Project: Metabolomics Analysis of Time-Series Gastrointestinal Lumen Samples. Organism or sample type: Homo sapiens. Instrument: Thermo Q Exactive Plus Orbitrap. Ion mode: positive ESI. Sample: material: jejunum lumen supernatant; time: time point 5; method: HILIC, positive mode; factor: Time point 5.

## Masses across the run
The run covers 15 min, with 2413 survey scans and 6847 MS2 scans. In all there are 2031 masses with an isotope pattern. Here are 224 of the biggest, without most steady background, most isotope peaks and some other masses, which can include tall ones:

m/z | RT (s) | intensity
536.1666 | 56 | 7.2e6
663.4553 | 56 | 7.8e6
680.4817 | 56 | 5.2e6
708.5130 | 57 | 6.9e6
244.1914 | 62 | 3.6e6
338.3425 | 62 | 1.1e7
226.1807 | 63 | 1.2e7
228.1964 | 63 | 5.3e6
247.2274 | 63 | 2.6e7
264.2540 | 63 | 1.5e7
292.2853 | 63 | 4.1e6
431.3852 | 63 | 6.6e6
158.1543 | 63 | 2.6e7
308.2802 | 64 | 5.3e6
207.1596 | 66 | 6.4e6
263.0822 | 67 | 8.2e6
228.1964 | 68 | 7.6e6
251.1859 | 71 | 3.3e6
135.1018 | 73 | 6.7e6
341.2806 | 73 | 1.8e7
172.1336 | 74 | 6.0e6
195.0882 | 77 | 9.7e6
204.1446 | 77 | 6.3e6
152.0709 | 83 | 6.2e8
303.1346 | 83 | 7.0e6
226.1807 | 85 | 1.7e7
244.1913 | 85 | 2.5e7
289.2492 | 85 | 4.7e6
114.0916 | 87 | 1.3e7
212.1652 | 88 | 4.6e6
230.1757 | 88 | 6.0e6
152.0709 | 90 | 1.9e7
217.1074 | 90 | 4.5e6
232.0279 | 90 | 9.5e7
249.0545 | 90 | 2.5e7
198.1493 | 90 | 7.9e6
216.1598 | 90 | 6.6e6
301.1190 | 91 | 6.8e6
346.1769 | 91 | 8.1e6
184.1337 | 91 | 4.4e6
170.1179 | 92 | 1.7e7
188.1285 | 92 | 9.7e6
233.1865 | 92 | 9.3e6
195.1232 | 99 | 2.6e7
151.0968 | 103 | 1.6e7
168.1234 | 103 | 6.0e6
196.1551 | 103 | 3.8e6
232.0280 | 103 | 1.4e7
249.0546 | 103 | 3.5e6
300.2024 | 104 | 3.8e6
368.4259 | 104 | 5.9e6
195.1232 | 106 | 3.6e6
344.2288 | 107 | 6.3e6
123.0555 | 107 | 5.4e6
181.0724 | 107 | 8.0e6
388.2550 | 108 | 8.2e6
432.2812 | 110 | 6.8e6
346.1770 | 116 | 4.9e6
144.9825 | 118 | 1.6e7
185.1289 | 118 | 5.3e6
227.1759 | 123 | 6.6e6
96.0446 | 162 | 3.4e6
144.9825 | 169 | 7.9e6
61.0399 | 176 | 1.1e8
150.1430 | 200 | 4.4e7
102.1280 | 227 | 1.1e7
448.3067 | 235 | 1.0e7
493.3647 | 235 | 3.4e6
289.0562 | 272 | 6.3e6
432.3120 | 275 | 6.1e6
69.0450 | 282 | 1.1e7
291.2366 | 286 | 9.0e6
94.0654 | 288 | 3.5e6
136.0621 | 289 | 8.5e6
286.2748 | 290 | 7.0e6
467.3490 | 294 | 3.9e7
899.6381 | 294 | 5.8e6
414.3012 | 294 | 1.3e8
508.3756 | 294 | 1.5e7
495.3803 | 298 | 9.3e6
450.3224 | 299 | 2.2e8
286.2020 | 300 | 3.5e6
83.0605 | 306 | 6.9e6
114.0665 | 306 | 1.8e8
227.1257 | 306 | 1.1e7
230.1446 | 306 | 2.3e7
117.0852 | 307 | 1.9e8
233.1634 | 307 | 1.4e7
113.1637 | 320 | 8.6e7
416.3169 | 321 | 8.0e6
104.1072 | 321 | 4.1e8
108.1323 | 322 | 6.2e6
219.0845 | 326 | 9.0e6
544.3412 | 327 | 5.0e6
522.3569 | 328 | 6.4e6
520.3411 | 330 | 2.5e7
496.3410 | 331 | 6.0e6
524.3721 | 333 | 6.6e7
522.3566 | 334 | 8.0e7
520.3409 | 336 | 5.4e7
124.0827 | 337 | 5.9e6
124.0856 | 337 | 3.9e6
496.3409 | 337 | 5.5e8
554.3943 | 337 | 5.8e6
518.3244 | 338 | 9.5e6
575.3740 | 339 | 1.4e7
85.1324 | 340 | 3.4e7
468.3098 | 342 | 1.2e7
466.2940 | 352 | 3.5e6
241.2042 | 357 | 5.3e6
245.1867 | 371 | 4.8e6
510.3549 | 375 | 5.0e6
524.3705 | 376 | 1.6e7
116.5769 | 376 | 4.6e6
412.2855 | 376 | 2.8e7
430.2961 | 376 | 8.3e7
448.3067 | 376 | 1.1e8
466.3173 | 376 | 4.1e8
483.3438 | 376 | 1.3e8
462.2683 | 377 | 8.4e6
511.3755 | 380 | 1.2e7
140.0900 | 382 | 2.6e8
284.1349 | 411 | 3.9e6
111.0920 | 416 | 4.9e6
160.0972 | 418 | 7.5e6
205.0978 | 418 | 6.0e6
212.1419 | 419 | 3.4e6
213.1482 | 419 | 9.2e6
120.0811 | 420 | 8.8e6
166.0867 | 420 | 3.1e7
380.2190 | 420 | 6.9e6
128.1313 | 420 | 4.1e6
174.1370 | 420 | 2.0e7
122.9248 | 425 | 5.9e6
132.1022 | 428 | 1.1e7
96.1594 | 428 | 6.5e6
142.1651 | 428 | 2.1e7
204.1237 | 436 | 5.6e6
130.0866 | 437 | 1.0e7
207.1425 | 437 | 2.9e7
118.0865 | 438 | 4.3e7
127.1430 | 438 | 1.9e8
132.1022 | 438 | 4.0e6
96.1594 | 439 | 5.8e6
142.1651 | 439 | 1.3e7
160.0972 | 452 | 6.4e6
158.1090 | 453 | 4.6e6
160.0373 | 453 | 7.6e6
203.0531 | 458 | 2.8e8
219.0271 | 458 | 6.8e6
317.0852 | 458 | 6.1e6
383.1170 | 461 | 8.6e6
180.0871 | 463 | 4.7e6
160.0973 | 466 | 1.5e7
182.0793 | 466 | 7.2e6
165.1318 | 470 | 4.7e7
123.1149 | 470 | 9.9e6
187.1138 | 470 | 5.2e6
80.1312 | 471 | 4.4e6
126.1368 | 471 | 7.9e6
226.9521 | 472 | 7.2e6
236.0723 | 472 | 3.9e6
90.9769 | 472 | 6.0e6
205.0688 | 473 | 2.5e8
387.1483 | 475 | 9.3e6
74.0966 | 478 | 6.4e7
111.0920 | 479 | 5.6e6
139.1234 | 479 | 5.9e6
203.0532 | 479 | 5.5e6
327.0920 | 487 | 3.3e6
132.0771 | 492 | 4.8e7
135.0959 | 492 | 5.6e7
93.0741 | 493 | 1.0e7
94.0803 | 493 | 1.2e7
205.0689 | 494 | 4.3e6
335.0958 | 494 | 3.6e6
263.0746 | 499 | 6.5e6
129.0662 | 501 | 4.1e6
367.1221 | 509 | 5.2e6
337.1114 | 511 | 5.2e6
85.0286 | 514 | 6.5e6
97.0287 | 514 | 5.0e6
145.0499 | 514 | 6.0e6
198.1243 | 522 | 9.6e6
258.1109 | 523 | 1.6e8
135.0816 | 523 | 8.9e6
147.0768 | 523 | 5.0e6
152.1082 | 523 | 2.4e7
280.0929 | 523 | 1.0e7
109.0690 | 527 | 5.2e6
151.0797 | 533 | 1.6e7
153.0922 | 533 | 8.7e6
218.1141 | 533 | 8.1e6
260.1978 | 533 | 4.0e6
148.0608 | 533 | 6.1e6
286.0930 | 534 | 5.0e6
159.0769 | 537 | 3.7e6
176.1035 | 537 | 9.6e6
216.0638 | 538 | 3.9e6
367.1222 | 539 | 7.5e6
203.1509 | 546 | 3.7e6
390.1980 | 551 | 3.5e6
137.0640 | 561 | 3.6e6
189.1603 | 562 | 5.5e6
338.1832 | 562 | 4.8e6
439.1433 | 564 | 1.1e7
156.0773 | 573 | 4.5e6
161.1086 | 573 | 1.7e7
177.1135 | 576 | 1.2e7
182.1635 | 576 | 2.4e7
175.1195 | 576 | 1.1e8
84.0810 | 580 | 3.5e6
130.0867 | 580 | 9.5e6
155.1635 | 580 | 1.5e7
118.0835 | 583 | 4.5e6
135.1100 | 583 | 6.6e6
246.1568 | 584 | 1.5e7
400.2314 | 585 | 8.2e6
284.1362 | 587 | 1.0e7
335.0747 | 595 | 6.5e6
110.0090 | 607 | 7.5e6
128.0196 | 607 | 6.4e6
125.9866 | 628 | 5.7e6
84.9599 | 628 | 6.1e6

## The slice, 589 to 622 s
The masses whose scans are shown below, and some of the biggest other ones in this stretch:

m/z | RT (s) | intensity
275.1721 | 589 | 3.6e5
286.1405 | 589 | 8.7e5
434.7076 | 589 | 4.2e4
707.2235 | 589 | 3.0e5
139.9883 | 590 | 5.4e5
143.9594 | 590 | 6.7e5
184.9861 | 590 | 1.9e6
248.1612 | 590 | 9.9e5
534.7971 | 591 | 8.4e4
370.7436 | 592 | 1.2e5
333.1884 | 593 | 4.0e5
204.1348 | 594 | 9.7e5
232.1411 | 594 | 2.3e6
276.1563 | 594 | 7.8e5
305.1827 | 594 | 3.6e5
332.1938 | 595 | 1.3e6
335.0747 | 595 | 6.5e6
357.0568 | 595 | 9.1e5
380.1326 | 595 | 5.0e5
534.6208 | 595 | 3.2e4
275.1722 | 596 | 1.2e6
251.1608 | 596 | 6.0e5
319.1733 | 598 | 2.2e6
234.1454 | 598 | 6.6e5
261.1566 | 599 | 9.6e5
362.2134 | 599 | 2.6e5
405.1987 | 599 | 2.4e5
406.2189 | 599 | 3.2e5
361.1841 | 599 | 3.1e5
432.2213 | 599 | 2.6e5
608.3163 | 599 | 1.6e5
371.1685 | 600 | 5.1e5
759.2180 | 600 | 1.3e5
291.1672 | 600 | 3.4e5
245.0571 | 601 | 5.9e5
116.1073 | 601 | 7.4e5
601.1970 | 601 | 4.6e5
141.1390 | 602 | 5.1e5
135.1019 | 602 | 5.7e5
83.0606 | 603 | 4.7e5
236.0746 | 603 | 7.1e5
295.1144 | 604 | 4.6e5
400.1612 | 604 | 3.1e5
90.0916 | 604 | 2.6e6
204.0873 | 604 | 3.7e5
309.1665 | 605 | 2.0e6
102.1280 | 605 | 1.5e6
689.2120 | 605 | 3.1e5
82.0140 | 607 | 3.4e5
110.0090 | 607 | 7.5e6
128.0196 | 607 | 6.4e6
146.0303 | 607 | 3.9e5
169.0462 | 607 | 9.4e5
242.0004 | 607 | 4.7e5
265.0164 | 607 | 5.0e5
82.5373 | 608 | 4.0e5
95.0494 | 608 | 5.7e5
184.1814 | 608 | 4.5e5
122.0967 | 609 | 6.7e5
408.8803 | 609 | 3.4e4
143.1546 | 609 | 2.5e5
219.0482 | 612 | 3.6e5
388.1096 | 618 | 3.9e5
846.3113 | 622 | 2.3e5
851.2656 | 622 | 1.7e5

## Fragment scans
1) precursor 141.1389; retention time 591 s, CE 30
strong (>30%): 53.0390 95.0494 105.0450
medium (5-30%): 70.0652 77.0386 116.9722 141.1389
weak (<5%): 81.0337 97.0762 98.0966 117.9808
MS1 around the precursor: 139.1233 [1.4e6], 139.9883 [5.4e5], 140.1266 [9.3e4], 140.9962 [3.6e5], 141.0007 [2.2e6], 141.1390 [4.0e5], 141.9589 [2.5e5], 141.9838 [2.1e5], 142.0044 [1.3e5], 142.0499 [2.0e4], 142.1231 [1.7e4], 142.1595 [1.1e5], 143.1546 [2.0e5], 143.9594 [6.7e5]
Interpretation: C8H17N2+; most likely C8H16N2 as [M+H]+. No structure assigned. Some main peaks are unassigned, so the spectrum may be mixed. The spectrum may be mixed.

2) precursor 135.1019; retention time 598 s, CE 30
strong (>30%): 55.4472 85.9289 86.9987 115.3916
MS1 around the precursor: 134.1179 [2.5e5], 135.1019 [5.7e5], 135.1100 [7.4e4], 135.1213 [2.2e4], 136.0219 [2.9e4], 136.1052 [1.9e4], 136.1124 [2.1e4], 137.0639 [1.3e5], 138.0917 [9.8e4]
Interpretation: Best ion formula, uncertain: C6H15O3+. A better scan would help confirm this. Some main peaks are unassigned, so the spectrum may be mixed.

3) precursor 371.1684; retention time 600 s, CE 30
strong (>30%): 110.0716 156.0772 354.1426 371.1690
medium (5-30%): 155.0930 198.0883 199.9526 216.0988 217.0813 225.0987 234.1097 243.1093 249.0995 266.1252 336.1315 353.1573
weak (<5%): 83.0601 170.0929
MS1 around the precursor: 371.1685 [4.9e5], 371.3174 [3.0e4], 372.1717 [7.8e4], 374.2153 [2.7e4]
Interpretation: C14H23N6O6+; most likely C14H22N6O6 as [M+H]+. No structure assigned. Class: Polypeptides.
Ranked candidates for C14H22N6O6 [M+H]+:
  NC(=O)CCC(N)C(=O)NC(CO)C(=O)NC(Cc1cnc[nH]1)C(=O)O 24%
  something else 76%
Peak assignments:
  m/z 83.0601 C4H7N2+
  m/z 110.0716 C5H8N3+
  m/z 155.0930 C6H11N4O+
  m/z 156.0772 C6H10N3O2+
  m/z 170.0929 C7H12N3O2+
  m/z 198.0883 C8H12N3O3+
  m/z 216.0988 C8H14N3O4+
  m/z 225.0987 C9H13N4O3+
  m/z 234.1097 C8H16N3O5+
  m/z 243.1093 C9H15N4O4+
  m/z 249.0995 C11H13N4O3+
  m/z 266.1252 C11H16N5O3+
  m/z 336.1315 C14H18N5O5+
  m/z 353.1573 C14H21N6O5+
  m/z 354.1426 C14H20N5O6+
  m/z 371.1690 precursor

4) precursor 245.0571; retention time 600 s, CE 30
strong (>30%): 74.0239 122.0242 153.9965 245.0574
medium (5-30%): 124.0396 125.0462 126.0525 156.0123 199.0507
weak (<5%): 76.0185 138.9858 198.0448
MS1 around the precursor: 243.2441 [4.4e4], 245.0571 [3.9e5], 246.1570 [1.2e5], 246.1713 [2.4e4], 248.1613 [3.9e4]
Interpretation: Small ions: 124.0396 C6H6NO2+, 74.0239 C2H4NO2+. No formula scored well. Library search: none.

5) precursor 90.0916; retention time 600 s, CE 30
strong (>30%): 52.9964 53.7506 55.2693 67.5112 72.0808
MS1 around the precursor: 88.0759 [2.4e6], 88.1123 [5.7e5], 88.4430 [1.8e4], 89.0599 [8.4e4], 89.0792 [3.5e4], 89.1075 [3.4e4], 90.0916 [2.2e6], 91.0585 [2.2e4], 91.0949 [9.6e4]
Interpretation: Ion formula C4H12NO+; adduct and structure open. A better scan would help confirm this. Some main peaks are unassigned, so the spectrum may be mixed.

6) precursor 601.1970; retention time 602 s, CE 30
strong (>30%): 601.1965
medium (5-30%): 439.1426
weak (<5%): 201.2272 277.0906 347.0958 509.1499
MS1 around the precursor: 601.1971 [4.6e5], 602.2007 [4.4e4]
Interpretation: C21H38NaO18+; most likely C21H38O18 as [M+Na]+. No structure assigned. Class: Glycerolipids.
Ranked candidates for C21H38O18 [M+Na]+:
  OCC(O)COC1OC(CO)C(O)C(OC2OC(CO)C(O)C(OC3OC(CO)C(O)C(O)C3O)C2O)C1O 5%
  OCC(CO)OC1OC(CO)C(OC2OC(CO)C(OC3OC(CO)C(O)C(O)C3O)C(O)C2O)C(O)C1O 4%
  OCC(O)COC1OC(C(O)CO)C(O)C1OC1OC(C(O)CO)C(O)C1OC1OC(C(O)CO)C(O)C1O 3%
  something else 88%
Peak assignments:
  m/z 277.0906 C9H18NaO8+
  m/z 347.0958 C12H20NaO10+
  m/z 439.1426 C15H28NaO13+
  m/z 601.1965 precursor

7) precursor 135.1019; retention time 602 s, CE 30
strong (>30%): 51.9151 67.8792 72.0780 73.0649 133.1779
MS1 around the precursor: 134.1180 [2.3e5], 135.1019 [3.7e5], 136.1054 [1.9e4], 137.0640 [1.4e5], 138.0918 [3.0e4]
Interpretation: C6H15O3+; most likely C6H14O3 as [M+H]+. No structure assigned. Some main peaks are unassigned, so the spectrum may be mixed.

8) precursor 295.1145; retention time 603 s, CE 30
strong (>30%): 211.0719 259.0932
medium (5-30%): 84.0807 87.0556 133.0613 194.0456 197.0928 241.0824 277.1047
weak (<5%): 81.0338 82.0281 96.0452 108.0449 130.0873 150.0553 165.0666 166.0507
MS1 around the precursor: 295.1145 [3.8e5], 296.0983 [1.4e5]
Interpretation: C10H19N2O8+; most likely C10H18N2O8 as [M+H]+. No structure assigned. Class: Carboxylic acids and derivatives.
Ranked candidates for C10H18N2O8 [M+H]+:
  Fructose-asparagine, NC(=O)CC(NCC(=O)C(O)C(O)C(O)CO)C(=O)O 16%
  NC(=O)CC(NCC1(O)OCC(O)C(O)C1O)C(=O)O 4%
  NC(=O)CC(NC(C=O)C(O)C(O)C(O)CO)C(=O)O (in silico) 4%
  something else 76%
Peak assignments:
  m/z 84.0807 C5H10N+
  m/z 87.0556 C3H7N2O+
  m/z 130.0873 C6H12NO2+
  m/z 133.0613 C4H9N2O3+
  m/z 194.0456 C9H8NO4+
  m/z 197.0928 C9H13N2O3+
  m/z 211.0719 C9H11N2O4+
  m/z 241.0824 C10H13N2O5+
  m/z 259.0932 C10H15N2O6+
  m/z 277.1047 C10H17N2O7+

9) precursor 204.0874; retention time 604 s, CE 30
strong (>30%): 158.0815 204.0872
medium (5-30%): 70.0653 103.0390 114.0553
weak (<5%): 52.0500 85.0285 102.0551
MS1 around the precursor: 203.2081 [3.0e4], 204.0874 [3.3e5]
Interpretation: [M+H]+ of C8H13NO5; best candidate, uncertain: 1-(3-carboxy-3-hydroxypropyl)azetidine-2-carboxylic acid, O=C(O)C(O)CCN1CCC1C(=O)O. Class: Carboxylic acids and derivatives.
Ranked candidates for C8H13NO5 [M+H]+:
  1-(3-carboxy-3-hydroxypropyl)azetidine-2-carboxylic acid, O=C(O)C(O)CCN1CCC1C(=O)O 57%
  2-hydroxy-4-(4-hydroxy-2-oxopyrrolidin-1-yl)butanoic acid, O=C(O)C(O)CCN1CC(O)CC1=O 3%
  something else 40%
Peak assignments:
  m/z 70.0653 C4H8N+
  m/z 102.0551 C4H8NO2+
  m/z 103.0390 C4H7O3+
  m/z 114.0553 C5H8NO2+
  m/z 158.0815 C7H12NO3+
  m/z 204.0872 precursor

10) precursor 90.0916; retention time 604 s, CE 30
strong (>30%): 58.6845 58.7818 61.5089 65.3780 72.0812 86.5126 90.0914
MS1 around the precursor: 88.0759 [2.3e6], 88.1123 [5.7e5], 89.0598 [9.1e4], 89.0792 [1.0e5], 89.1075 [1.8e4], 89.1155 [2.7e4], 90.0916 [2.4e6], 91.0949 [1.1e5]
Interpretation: Ion formula C4H12NO+; adduct and structure open. A better scan would help confirm this. Some main peaks are unassigned, so the spectrum may be mixed.

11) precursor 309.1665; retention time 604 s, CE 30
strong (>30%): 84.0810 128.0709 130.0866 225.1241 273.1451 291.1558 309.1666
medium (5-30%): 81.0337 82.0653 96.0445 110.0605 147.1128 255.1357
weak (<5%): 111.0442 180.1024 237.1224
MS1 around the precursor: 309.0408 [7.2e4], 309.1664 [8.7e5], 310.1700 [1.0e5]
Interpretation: Neutral formula C12H24N2O7 ([M+H]+); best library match fructosyl-lysine, SMILES NC(CCCCNCC(=O)C(O)C(O)C(O)CO)C(=O)O. (Organic acids and derivatives / Carboxylic acids and derivatives).
Peak assignments:
  m/z 81.0337 C5H5O+
  m/z 82.0653 C5H8N+
  m/z 84.0810 C5H10N+
  m/z 96.0445 C5H6NO+
  m/z 110.0605 C6H8NO+
  m/z 111.0442 C6H7O2+
  m/z 128.0709 C6H10NO2+
  m/z 130.0866 C6H12NO2+
  m/z 147.1128 C6H15N2O2+
  m/z 180.1024 C10H14NO2+
  m/z 225.1241 C11H17N2O3+
  m/z 273.1451 C12H21N2O5+
  m/z 291.1558 C12H23N2O6+
  m/z 309.1666 precursor

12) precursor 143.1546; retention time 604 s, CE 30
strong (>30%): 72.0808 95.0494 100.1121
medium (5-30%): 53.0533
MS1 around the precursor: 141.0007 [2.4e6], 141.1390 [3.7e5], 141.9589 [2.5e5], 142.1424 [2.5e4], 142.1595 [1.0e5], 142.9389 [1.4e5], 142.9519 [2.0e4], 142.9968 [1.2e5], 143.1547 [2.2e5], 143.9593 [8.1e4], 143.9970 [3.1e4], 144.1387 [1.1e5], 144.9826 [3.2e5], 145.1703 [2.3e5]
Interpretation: Ion formula C8H19N2+; adduct and structure open.
Peak assignments:
  m/z 72.0808 C4H10N+
  m/z 100.1121 C6H14N+

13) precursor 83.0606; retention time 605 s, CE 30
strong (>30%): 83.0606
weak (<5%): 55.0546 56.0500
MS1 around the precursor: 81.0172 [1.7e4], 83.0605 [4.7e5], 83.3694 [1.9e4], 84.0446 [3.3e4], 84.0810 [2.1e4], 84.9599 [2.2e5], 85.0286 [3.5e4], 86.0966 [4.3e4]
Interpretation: C4H7N2+; most likely C4H6N2 as [M+H]+. No structure assigned.
Ranked candidates for C4H6N2 [M+H]+:
  Fomepizole, Cc1cn[nH]c1 35%
  4-methylimidazole, Cc1cnc[nH]1 5%
  N-methylpyrazole, Cn1cccn1 4%
  5-methyl-1H-pyrazole, Cc1ccn[nH]1 3%
  1-Methylimidazole, Cn1ccnc1 3%
  something else 50%
Peak assignments:
  m/z 56.0500 C3H6N+
  m/z 83.0606 precursor

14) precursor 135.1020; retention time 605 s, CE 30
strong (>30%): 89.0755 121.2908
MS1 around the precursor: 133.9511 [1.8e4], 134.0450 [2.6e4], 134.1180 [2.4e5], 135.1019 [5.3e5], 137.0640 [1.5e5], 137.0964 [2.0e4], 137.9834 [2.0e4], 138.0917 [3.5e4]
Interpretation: Best ion formula, uncertain: C6H15O3+. A better scan would help confirm this. Some main peaks are unassigned, so the spectrum may be mixed.

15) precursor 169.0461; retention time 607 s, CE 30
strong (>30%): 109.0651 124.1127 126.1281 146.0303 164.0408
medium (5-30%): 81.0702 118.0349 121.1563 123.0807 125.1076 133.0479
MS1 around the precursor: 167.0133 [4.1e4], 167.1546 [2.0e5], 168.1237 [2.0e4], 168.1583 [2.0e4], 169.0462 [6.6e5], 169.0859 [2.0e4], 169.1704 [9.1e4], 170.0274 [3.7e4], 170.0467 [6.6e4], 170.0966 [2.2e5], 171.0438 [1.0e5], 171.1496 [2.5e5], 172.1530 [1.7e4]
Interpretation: No formula scored well. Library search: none.

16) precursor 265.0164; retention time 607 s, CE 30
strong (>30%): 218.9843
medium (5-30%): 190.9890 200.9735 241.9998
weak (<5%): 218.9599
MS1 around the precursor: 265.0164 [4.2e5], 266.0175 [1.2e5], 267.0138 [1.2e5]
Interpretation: Reads as metal adduct ion.

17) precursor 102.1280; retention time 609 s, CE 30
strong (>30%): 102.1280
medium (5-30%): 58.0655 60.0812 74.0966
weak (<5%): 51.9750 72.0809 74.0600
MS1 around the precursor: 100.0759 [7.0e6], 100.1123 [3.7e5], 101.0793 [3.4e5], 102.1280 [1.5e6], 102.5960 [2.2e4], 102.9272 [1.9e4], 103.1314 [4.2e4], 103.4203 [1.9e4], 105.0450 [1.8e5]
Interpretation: Ion formula C6H16N+; adduct and structure open. Class: Organonitrogen compounds.
Peak assignments:
  m/z 58.0655 C3H8N+
  m/z 60.0812 C3H10N+
  m/z 72.0809 C4H10N+
  m/z 74.0966 C4H12N+
  m/z 102.1280 precursor

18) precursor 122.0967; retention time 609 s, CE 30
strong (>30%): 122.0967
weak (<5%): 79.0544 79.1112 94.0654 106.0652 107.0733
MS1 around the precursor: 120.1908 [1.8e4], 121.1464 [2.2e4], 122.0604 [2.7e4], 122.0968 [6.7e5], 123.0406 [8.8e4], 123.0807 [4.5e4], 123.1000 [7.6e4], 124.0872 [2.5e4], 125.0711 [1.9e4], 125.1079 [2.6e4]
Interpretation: C8H12N+; most likely C8H11N as [M+H]+. No structure assigned.
Ranked candidates for C8H11N [M+H]+:
  5-Ethyl-2-methylpyridine, CCc1ccc(C)nc1 33%
  2,4,6-Trimethylpyridine, Cc1cc(C)nc(C)c1 4%
  3-ethyl-5-methylpyridine, CCc1cncc(C)c1 4%
  something else 59%
Peak assignments:
  m/z 79.0544 C6H7+
  m/z 94.0654 C6H8N+
  m/z 106.0652 C7H8N+
  m/z 107.0733 C7H9N+•
  m/z 122.0967 precursor

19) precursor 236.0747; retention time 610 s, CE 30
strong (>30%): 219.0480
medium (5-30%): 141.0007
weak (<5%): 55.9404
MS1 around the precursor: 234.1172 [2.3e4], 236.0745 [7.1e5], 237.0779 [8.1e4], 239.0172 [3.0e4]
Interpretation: Ion formula C12H14NO2S+; adduct and structure open.
Peak assignments:
  m/z 141.0007 C6H5O2S+
  m/z 219.0480 C12H11O2S+

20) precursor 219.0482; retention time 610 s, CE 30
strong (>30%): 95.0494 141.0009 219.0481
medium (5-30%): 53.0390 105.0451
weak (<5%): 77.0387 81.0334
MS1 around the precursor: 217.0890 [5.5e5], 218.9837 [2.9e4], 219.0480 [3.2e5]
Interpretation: Ion formula C12H11O2S+; adduct and structure open. Class: Benzene and substituted derivatives.
Peak assignments:
  m/z 53.0390 C4H5+
  m/z 95.0494 C6H7O+
  m/z 141.0009 C6H5O2S+
  m/z 219.0481 precursor

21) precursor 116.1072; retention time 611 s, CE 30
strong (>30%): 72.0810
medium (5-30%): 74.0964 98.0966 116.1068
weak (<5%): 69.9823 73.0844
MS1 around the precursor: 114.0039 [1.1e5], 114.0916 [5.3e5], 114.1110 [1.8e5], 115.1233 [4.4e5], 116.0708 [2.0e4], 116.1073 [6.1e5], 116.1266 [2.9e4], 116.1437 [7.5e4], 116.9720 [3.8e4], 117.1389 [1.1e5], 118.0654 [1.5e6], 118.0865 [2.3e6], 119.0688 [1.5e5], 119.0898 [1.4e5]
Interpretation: Ion formula C6H14NO+; adduct and structure open.
Peak assignments:
  m/z 72.0810 C4H10N+
  m/z 74.0964 C4H12N+
  m/z 98.0966 C6H12N+
  m/z 116.1068 precursor

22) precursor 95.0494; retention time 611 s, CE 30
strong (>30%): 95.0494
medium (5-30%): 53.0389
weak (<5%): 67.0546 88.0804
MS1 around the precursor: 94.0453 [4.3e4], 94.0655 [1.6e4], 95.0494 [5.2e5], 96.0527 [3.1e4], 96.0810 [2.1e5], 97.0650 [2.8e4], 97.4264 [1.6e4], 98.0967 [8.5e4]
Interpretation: Ion formula C6H7O+; adduct and structure open.
Ranked candidates for C6H6O [M+H]+:
  Phenol, Oc1ccccc1 16%
  bicyclo[2.2.0]hex-5-en-2-one, O=C1CC2C=CC12 7%
  hex-5-en-3-yn-2-one, C=CC#CC(C)=O 5%
  something else 72%
Peak assignments:
  m/z 53.0389 C4H5+
  m/z 67.0546 C5H7+
  m/z 95.0494 precursor

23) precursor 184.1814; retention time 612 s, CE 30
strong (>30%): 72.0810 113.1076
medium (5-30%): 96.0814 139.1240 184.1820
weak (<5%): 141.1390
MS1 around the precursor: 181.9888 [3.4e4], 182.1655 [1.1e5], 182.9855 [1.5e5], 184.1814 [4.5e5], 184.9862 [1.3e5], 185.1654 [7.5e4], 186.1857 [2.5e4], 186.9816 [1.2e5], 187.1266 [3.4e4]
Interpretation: Ion formula C10H22N3+; adduct and structure open.
Peak assignments:
  m/z 72.0810 C4H10N+
  m/z 96.0814 C6H10N+
  m/z 113.1076 C6H13N2+
  m/z 139.1240 C8H15N2+
  m/z 184.1820 precursor

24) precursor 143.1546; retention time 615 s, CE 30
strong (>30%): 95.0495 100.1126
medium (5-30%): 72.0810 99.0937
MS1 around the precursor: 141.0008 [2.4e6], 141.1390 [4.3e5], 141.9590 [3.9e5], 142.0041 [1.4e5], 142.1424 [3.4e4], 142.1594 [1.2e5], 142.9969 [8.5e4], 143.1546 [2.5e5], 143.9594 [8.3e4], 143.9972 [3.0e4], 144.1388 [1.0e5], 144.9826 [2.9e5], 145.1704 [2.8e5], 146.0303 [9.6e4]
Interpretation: C8H19N2+; most likely C8H18N2 as [M+H]+. No structure assigned. Some main peaks are unassigned, so the spectrum may be mixed.

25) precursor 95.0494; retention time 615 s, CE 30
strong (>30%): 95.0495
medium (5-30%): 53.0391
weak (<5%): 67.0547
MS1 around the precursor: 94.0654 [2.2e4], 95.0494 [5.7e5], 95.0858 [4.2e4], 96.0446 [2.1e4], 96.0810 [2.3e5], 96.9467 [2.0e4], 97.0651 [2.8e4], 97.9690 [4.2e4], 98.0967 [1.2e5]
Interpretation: C6H7O+; most likely C6H6O as [M+H]+. No structure assigned.
Ranked candidates for C6H6O [M+H]+:
  Phenol, Oc1ccccc1 41%
  bicyclo[2.2.0]hex-5-en-2-one, O=C1CC2C=CC12 4%
  something else 55%
Peak assignments:
  m/z 53.0391 C4H5+
  m/z 67.0547 C5H7+
  m/z 95.0495 precursor

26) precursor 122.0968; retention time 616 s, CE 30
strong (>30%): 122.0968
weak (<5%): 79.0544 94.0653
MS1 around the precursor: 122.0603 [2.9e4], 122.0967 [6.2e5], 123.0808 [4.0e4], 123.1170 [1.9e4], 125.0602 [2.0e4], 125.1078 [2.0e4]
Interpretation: C8H12N+; most likely C8H11N as [M+H]+. No structure assigned. A better scan would help confirm this.
Ranked candidates for C8H11N [M+H]+:
  N-ethylaniline, CCNc1ccccc1 24%
  2-Ethylaniline, CCc1ccccc1N 5%
  something else 71%
Peak assignments:
  m/z 79.0544 C6H7+
  m/z 94.0653 C6H8N+
  m/z 122.0968 precursor

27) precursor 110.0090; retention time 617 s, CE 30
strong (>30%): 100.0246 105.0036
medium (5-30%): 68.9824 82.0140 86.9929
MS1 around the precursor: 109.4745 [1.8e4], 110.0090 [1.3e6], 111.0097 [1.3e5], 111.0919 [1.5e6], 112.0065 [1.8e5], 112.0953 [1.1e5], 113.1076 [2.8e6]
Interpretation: Probably not a sample metabolite as such: magnesium adduct ion, MgC3H4NO2+.

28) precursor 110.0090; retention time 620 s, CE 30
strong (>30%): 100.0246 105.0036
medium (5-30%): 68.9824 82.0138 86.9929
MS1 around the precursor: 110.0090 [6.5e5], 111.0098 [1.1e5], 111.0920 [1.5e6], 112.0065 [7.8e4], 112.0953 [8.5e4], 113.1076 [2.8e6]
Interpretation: Probably not a sample metabolite as such: magnesium adduct ion, MgC3H4NO2+.

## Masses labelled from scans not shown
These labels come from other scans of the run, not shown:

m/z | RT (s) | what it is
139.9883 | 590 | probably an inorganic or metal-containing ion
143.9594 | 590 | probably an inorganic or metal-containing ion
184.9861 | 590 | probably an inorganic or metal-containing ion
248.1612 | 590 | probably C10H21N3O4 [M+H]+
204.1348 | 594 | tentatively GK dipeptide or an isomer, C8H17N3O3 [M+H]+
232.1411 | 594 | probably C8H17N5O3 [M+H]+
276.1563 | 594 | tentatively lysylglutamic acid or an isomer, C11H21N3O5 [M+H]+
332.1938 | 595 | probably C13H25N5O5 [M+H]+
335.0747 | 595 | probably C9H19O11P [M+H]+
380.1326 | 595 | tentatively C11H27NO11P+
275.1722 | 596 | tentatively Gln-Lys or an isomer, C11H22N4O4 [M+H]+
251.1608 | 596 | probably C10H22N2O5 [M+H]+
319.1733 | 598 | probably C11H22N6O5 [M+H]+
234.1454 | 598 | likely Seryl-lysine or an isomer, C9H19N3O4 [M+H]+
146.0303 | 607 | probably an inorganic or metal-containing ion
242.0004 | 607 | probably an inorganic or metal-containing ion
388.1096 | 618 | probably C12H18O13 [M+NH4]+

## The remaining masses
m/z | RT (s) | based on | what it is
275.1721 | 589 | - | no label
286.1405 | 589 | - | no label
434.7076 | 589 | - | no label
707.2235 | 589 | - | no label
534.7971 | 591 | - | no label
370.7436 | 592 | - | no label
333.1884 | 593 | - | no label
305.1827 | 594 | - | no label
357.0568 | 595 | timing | probably [M+Na]+ of the molecule that gives 335.0747 (C9H19O11P)
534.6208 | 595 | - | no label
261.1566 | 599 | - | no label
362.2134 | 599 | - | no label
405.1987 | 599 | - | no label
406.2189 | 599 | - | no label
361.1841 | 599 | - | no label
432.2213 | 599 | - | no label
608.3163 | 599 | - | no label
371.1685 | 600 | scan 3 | probably C14H22N6O6 [M+H]+
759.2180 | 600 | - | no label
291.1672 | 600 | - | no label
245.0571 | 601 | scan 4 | no label
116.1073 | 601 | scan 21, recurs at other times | C6H14NO+ (perhaps background, or a peak's tail)
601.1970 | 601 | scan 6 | probably C21H38O18 [M+Na]+
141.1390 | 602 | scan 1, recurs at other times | probably C8H16N2 [M+H]+ (the spectrum may be mixed) (perhaps background, or a peak's tail)
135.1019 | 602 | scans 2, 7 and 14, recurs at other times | probably C6H14O3 [M+H]+ (the spectrum may be mixed) (perhaps background, or a peak's tail)
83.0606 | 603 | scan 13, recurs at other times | probably C4H6N2 [M+H]+ (perhaps background, or a peak's tail)
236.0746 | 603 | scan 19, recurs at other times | C12H14NO2S+ (perhaps background, or a peak's tail)
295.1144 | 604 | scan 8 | probably C10H18N2O8 [M+H]+
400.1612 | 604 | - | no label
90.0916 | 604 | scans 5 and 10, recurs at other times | probably C4H12NO+ (the spectrum may be mixed) (perhaps background, or a peak's tail)
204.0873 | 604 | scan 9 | tentatively 1-(3-carboxy-3-hydroxypropyl)azetidine-2-carboxylic acid, C8H13NO5 [M+H]+
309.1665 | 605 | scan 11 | putatively fructosyl-lysine, C12H24N2O7 [M+H]+
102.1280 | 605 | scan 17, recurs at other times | C6H16N+ (perhaps background, or a peak's tail)
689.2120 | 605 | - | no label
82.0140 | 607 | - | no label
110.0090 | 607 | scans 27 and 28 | probably a magnesium adduct ion
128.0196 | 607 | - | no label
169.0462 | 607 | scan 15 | no label
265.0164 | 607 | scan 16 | probably a metal adduct ion
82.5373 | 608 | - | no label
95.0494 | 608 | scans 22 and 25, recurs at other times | probably C6H6O [M+H]+ (perhaps background, or a peak's tail)
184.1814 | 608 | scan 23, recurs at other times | C10H22N3+ (perhaps background, or a peak's tail)
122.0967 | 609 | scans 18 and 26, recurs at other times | probably C8H11N [M+H]+ (perhaps background, or a peak's tail)
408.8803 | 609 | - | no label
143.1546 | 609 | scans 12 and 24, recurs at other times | probably C8H18N2 [M+H]+ (the spectrum may be mixed) (perhaps background, or a peak's tail)
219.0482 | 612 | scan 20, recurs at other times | C12H11O2S+ (perhaps background, or a peak's tail)
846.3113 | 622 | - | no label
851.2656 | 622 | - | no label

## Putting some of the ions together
- At 595 s, 2 masses probably come from one molecule, C9H19O11P: 335.0747 [M+H]+ and 357.0568 [M+Na]+.